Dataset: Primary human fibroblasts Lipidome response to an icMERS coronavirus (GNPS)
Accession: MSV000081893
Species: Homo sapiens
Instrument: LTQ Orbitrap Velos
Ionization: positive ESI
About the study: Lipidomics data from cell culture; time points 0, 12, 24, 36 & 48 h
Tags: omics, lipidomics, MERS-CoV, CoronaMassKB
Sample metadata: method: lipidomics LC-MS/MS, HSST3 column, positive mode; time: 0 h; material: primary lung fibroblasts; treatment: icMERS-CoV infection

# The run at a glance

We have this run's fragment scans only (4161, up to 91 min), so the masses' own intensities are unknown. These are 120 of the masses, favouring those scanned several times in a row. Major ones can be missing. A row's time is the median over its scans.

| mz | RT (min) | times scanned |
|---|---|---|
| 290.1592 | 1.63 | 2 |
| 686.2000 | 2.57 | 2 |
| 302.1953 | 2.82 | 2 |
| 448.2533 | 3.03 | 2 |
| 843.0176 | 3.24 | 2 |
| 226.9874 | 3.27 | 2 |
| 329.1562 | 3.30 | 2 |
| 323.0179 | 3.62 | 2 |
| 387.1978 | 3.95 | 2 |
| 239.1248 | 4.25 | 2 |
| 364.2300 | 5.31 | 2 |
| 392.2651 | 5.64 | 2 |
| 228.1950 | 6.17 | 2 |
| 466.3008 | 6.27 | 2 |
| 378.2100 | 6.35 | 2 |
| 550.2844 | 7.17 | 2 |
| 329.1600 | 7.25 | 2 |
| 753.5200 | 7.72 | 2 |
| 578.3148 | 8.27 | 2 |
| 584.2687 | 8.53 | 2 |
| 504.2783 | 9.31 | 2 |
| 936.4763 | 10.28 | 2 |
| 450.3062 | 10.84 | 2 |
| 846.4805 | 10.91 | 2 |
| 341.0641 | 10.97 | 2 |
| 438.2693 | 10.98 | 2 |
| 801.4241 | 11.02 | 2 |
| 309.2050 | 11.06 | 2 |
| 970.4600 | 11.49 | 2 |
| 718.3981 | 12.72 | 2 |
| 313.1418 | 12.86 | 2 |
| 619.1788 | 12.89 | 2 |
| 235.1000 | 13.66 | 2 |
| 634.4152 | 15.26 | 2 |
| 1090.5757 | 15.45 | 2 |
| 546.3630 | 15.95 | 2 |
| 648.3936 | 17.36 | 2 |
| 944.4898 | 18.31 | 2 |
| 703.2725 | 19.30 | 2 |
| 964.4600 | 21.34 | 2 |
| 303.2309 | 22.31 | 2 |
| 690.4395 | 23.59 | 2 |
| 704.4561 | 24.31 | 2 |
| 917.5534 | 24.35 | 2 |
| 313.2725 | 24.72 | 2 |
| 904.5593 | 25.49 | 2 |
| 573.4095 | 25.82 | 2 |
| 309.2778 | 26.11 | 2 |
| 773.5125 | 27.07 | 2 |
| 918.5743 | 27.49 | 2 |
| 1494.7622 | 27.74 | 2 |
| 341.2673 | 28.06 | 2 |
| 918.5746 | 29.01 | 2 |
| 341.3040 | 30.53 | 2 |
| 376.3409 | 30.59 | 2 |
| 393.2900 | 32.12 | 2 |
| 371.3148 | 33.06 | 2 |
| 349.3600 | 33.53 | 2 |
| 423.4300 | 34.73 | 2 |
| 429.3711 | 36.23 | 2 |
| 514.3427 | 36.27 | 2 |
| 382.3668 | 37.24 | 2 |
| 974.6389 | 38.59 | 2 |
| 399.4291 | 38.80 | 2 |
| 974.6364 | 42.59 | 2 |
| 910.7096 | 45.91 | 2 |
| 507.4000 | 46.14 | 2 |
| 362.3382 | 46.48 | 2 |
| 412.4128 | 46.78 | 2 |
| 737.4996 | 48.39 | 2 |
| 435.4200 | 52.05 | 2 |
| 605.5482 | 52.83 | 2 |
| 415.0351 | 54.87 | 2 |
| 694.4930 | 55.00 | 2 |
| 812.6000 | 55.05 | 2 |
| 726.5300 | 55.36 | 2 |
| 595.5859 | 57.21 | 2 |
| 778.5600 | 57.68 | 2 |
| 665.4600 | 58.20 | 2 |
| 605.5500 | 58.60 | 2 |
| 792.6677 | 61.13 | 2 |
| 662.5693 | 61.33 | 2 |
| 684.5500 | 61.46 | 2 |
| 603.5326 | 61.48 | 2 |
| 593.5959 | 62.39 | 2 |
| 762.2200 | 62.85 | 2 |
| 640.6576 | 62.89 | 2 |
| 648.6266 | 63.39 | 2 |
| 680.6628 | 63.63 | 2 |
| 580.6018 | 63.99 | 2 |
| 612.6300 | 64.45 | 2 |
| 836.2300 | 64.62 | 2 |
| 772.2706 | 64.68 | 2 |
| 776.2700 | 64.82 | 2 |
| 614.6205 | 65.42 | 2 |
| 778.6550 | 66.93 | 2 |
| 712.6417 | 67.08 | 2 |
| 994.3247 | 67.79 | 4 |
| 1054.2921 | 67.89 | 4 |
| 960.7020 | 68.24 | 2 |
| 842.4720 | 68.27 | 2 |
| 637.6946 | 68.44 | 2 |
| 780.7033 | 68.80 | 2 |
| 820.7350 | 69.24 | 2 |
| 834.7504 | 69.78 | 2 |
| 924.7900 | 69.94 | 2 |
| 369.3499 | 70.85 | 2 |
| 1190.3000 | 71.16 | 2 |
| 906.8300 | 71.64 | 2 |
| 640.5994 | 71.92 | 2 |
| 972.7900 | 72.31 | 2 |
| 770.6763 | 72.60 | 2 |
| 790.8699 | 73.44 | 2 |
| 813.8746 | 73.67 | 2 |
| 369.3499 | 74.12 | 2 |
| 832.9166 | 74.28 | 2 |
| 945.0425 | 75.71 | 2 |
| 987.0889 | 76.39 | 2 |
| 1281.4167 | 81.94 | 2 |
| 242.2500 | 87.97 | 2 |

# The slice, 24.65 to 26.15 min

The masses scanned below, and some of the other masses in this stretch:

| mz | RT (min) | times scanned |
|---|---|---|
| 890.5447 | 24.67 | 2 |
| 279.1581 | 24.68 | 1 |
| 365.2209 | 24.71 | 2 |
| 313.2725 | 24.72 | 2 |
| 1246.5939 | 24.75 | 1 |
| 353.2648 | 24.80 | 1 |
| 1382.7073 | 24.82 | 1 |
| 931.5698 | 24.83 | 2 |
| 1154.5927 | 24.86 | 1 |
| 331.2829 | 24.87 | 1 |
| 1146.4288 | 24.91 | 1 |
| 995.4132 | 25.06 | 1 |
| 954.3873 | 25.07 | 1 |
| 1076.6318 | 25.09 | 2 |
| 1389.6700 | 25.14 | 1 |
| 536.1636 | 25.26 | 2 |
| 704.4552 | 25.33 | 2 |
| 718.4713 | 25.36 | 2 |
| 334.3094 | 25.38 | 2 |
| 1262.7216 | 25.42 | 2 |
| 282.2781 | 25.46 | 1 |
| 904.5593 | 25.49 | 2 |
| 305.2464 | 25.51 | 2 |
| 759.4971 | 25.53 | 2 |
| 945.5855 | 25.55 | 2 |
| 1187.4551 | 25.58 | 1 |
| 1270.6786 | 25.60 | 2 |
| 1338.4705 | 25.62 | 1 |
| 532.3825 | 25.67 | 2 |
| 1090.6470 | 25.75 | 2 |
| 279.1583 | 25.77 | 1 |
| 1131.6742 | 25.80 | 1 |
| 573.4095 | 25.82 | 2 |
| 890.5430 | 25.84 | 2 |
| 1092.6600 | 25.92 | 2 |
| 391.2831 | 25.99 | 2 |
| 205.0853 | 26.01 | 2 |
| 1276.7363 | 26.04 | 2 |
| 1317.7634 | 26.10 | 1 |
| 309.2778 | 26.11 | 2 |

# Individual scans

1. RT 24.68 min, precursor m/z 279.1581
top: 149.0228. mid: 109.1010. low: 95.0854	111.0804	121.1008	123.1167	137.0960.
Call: C16H23O4+; most likely C16H22O4 as [M+H]+. No structure assigned. Class: Benzene and substituted derivatives.
Peak formulas, by exact mass:
- m/z 95.0854 C7H11+ (loss of C9H12O4)
- m/z 109.1010 C8H13+ (loss of C8H10O4)
- m/z 121.1008 C9H13+ (loss of C7H10O4)
- m/z 149.0228 C8H5O3+ (loss of C8H18O)

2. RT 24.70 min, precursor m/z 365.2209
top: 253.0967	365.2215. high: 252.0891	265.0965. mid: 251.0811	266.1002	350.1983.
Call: [M+H]+ of C23H28N2O2; a weak lead is 1-(methylamino)-4-(octylamino)anthracene-9,10-dione, CCCCCCCCNc1ccc(NC)c2c1C(=O)c1ccccc1C2=O or something close to it. Class: Anthracenes.
Peak formulas, by exact mass:
- m/z 251.0811 C15H11N2O2+ (loss of C8H18)
- m/z 252.0891 C15H12N2O2+•
- m/z 253.0967 C15H13N2O2+ (loss of C8H16)
- m/z 265.0965 C16H13N2O2+ (loss of C7H16)
- m/z 350.1983 C22H26N2O2+•
- m/z 365.2215 C23H29N2O2+ (precursor)
Structure candidates for C23H28N2O2 [M+H]+, most likely first:
- 1-(methylamino)-4-(octylamino)anthracene-9,10-dione, CCCCCCCCNc1ccc(NC)c2c1C(=O)c1ccccc1C2=O, p=40%
- 1-(2-ethylhexylamino)-4-(methylamino)anthracene-9,10-dione, CCCCC(CC)CNc1ccc(NC)c2c1C(=O)c1ccccc1C2=O, p=3%
- other, p=57%

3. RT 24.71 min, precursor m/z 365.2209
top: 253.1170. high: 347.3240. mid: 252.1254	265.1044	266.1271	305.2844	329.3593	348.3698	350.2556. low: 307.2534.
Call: The ion is C23H29N2O2+. A better scan would help confirm this. Much of the strong signal is not assigned to this ion.

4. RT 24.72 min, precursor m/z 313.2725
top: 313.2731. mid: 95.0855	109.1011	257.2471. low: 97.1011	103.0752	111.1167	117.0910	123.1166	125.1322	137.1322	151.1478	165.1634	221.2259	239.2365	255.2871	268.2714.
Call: The ion is C19H37O3+. Class: Glycerolipids.
Peak formulas, by exact mass:
- m/z 95.0855 C7H11+
- m/z 97.1011 C7H13+
- m/z 103.0752 C5H11O2+
- m/z 109.1011 C8H13+
- m/z 111.1167 C8H15+
- m/z 117.0910 C6H13O2+ (loss of C13H24O)
- m/z 123.1166 C9H15+ (loss of C10H22O3)
- m/z 125.1322 C9H17+ (loss of C10H20O3)
- m/z 137.1322 C10H17+ (loss of C9H20O3)
- m/z 151.1478 C11H19+ (loss of C8H18O3)
- m/z 165.1634 C12H21+ (loss of C7H16O3)
- m/z 221.2259 C16H29+ (loss of C3H8O3)
- m/z 239.2365 C16H31O+ (loss of C3H6O2)
- m/z 257.2471 C16H33O2+ (loss of C3H4O)
- m/z 313.2731 C19H37O3+ (precursor)

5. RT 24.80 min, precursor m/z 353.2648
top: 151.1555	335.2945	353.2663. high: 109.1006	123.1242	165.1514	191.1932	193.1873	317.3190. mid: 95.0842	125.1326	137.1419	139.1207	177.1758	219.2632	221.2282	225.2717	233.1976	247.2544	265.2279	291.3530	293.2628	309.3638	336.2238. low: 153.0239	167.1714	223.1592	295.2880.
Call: Tentative composition C19H38NaO4+. This ion alone may not settle the call. Much of the strong signal is not assigned to this ion.

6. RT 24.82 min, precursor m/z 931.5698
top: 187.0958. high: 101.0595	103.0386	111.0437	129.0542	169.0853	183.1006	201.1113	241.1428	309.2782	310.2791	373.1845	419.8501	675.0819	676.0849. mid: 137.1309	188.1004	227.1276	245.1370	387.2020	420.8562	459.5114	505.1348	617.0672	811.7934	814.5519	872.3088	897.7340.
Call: By mass alone: 103.0386 C4H7O3+, 101.0595 C5H9O2+.

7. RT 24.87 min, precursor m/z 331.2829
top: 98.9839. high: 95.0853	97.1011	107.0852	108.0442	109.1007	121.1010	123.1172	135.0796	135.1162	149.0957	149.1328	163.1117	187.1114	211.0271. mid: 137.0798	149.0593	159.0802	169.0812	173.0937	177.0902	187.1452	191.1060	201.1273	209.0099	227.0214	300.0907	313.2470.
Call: Tentative composition C19H39O4+.

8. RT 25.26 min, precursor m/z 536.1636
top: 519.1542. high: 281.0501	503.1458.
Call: Likely siloxane background ion. A better scan would help confirm this.

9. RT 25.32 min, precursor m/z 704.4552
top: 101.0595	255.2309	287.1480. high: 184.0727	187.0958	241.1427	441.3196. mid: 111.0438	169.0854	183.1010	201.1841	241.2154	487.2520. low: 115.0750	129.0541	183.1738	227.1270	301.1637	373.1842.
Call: Candidate ion formulas, none certain: C36H66NO12+, score 0.42.

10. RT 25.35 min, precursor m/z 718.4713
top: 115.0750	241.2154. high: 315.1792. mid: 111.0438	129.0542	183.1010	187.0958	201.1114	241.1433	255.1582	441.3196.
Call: Candidate ion formulas, none certain: C37H68NO12+, score 0.42.

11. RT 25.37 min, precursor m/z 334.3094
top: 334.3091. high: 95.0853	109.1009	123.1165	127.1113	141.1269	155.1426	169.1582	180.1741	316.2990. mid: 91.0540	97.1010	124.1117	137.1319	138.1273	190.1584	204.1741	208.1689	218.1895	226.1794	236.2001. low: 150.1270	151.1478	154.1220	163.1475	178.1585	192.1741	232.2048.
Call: The ion is C22H40NO+.
Peak formulas, by exact mass:
- m/z 91.0540 C7H7+
- m/z 95.0853 C7H11+
- m/z 97.1010 C7H13+
- m/z 109.1009 C8H13+
- m/z 123.1165 C9H15+
- m/z 124.1117 C8H14N+
- m/z 127.1113 C8H15O+
- m/z 137.1319 C10H17+ (loss of C12H23NO)
- m/z 138.1273 C9H16N+ (loss of C13H24O)
- m/z 141.1269 C9H17O+ (loss of C13H23N)
- m/z 150.1270 C10H16N+ (loss of C12H24O)
- m/z 151.1478 C11H19+ (loss of C11H21NO)
- m/z 154.1220 C9H16NO+ (loss of C13H24)
- m/z 155.1426 C10H19O+ (loss of C12H21N)
- m/z 163.1475 C12H19+ (loss of C10H21NO)
- m/z 169.1582 C11H21O+ (loss of C11H19N)
- m/z 178.1585 C12H20N+ (loss of C10H20O)
- m/z 180.1741 C12H22N+ (loss of C10H18O)
- m/z 190.1584 C13H20N+ (loss of C9H20O)
- m/z 192.1741 C13H22N+ (loss of C9H18O)
- m/z 204.1741 C14H22N+ (loss of C8H18O)
- m/z 208.1689 C13H22NO+ (loss of C9H18)
- m/z 218.1895 C15H24N+ (loss of C7H16O)
- m/z 232.2048 C16H26N+ (loss of C6H14O)
- m/z 236.2001 C15H26NO+ (loss of C7H14)
- m/z 316.2990 C22H38N+ (loss of H2O)
- m/z 334.3091 C22H40NO+ (precursor)

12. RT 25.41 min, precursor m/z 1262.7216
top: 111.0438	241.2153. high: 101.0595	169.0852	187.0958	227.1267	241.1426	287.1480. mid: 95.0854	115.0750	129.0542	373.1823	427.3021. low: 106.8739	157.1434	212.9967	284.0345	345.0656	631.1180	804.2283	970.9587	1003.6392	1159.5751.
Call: By mass alone: 111.0438 C6H7O2+, 95.0854 C7H11+.

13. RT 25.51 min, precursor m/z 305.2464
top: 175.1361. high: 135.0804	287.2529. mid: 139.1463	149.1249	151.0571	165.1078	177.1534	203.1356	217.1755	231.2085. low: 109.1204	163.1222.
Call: The ion is C20H33O2+. A better scan would help confirm this. Much of the strong signal is not assigned to this ion.

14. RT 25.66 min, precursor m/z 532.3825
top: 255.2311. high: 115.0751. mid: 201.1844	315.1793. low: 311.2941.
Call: C28H54NO8+; most likely C28H50O8 as [M+NH4]+. No structure assigned.
Peak formulas, by exact mass:
- m/z 115.0751 C6H11O2+
- m/z 201.1844 C12H25O2+
- m/z 255.2311 C16H31O2+
- m/z 311.2941 C20H39O2+
- m/z 315.1793 C16H27O6+

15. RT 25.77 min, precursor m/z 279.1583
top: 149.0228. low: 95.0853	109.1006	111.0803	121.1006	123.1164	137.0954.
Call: C16H23O4+; most likely C16H22O4 as [M+H]+. No structure assigned. Class: Benzene and substituted derivatives.
Peak formulas, by exact mass:
- m/z 95.0853 C7H11+ (loss of C9H12O4)
- m/z 109.1006 C8H13+ (loss of C8H10O4)
- m/z 149.0228 C8H5O3+ (loss of C8H18O)

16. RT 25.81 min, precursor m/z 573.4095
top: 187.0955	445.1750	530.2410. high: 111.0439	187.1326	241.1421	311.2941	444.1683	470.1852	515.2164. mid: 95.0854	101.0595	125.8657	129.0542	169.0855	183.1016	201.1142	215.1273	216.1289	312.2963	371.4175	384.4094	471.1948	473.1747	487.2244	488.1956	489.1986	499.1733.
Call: By mass alone: 111.0439 C6H7O2+, 95.0854 C7H11+.

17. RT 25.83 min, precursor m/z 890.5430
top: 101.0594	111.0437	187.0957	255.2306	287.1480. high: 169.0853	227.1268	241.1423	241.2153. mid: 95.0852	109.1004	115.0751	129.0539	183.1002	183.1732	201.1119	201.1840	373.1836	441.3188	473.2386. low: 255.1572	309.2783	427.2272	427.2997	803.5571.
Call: By mass alone: 109.1004 C8H13+, 95.0852 C7H11+.

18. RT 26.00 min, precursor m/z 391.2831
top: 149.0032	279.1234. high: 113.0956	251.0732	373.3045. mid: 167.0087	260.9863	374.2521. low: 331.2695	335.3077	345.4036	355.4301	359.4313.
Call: The ion is C24H39O4+. A better scan would help confirm this. Much of the strong signal is not assigned to this ion.

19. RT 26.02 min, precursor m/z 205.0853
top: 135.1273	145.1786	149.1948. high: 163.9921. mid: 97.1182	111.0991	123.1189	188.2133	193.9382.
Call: The ion is C12H13O3+. A better scan would help confirm this. Much of the strong signal is not assigned to this ion.

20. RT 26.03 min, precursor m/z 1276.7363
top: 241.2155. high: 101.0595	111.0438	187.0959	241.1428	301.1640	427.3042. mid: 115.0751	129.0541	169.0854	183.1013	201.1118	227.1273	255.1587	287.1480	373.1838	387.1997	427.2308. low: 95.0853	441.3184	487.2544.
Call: By mass alone: 115.0751 C6H11O2+, 111.0438 C6H7O2+, 101.0595 C5H9O2+.

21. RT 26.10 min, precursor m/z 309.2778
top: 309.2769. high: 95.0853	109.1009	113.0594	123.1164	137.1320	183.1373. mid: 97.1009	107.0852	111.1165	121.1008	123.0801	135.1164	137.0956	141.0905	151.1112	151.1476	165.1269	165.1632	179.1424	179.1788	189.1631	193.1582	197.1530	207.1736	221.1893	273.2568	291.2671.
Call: The ion is C20H37O2+.
Peak formulas, by exact mass:
- m/z 95.0853 C7H11+
- m/z 97.1009 C7H13+
- m/z 107.0852 C8H11+
- m/z 109.1009 C8H13+
- m/z 111.1165 C8H15+ (loss of C12H22O2)
- m/z 113.0594 C6H9O2+ (loss of C14H28)
- m/z 121.1008 C9H13+ (loss of C11H24O2)
- m/z 123.0801 C8H11O+ (loss of C12H26O)
- m/z 123.1164 C9H15+ (loss of C11H22O2)
- m/z 135.1164 C10H15+ (loss of C10H22O2)
- m/z 137.0956 C9H13O+ (loss of C11H24O)
- m/z 137.1320 C10H17+ (loss of C10H20O2)
- m/z 141.0905 C8H13O2+ (loss of C12H24)
- m/z 151.1112 C10H15O+ (loss of C10H22O)
- m/z 151.1476 C11H19+ (loss of C9H18O2)
- m/z 165.1269 C11H17O+ (loss of C9H20O)
- m/z 165.1632 C12H21+ (loss of C8H16O2)
- m/z 179.1424 C12H19O+ (loss of C8H18O)
- m/z 179.1788 C13H23+ (loss of C7H14O2)
- m/z 183.1373 C11H19O2+ (loss of C9H18)
- m/z 193.1582 C13H21O+ (loss of C7H16O)
- m/z 197.1530 C12H21O2+ (loss of C8H16)
- m/z 207.1736 C14H23O+ (loss of C6H14O)
- m/z 221.1893 C15H25O+ (loss of C5H12O)
- m/z 273.2568 C20H33+ (loss of 2 H2O)
- m/z 291.2671 C20H35O+ (loss of H2O)
- m/z 309.2769 C20H37O2+ (precursor)

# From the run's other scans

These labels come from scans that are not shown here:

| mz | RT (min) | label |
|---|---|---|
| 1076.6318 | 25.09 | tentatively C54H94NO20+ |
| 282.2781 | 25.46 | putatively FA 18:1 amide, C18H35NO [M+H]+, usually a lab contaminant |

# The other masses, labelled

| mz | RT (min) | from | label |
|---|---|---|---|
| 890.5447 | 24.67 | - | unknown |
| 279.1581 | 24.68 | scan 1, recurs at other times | probably C16H22O4 [M+H]+ (perhaps background, or a peak's tail) |
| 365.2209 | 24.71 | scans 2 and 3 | tentatively 1-(methylamino)-4-(octylamino)anthracene-9,10-dione or an isomer, C23H28N2O2 [M+H]+, usually a lab contaminant |
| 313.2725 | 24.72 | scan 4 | C19H37O3+ |
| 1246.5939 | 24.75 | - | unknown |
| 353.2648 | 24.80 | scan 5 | tentatively C19H38NaO4+ (the spectrum may be mixed) |
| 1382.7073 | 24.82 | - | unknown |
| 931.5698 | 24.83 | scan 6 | unknown |
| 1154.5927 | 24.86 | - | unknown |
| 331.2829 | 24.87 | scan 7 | tentatively C19H39O4+ |
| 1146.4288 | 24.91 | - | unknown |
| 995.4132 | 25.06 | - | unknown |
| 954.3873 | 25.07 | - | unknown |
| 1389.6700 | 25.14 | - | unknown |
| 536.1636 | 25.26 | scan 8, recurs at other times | probably a siloxane background ion (perhaps background, or a peak's tail) |
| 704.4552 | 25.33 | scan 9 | unknown |
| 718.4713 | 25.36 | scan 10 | unknown |
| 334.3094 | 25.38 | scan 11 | C22H40NO+ |
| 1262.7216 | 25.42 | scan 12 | unknown |
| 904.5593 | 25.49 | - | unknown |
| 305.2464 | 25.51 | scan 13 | probably C20H33O2+ (the spectrum may be mixed) |
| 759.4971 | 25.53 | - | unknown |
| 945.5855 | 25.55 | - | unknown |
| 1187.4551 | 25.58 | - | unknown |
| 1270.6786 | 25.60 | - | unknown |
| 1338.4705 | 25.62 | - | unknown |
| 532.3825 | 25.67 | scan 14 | probably C28H50O8 [M+NH4]+ |
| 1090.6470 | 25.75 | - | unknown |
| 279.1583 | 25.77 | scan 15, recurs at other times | probably C16H22O4 [M+H]+ (perhaps background, or a peak's tail) |
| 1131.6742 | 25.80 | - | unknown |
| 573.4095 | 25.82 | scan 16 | unknown |
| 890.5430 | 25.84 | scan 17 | unknown |
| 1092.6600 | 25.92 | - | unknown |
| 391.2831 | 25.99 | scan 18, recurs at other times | probably C24H39O4+ (the spectrum may be mixed) (perhaps background, or a peak's tail) |
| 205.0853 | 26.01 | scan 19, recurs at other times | probably C12H13O3+ (the spectrum may be mixed) (perhaps background, or a peak's tail) |
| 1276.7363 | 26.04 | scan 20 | unknown |
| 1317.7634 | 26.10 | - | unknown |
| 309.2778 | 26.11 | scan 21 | C20H37O2+ |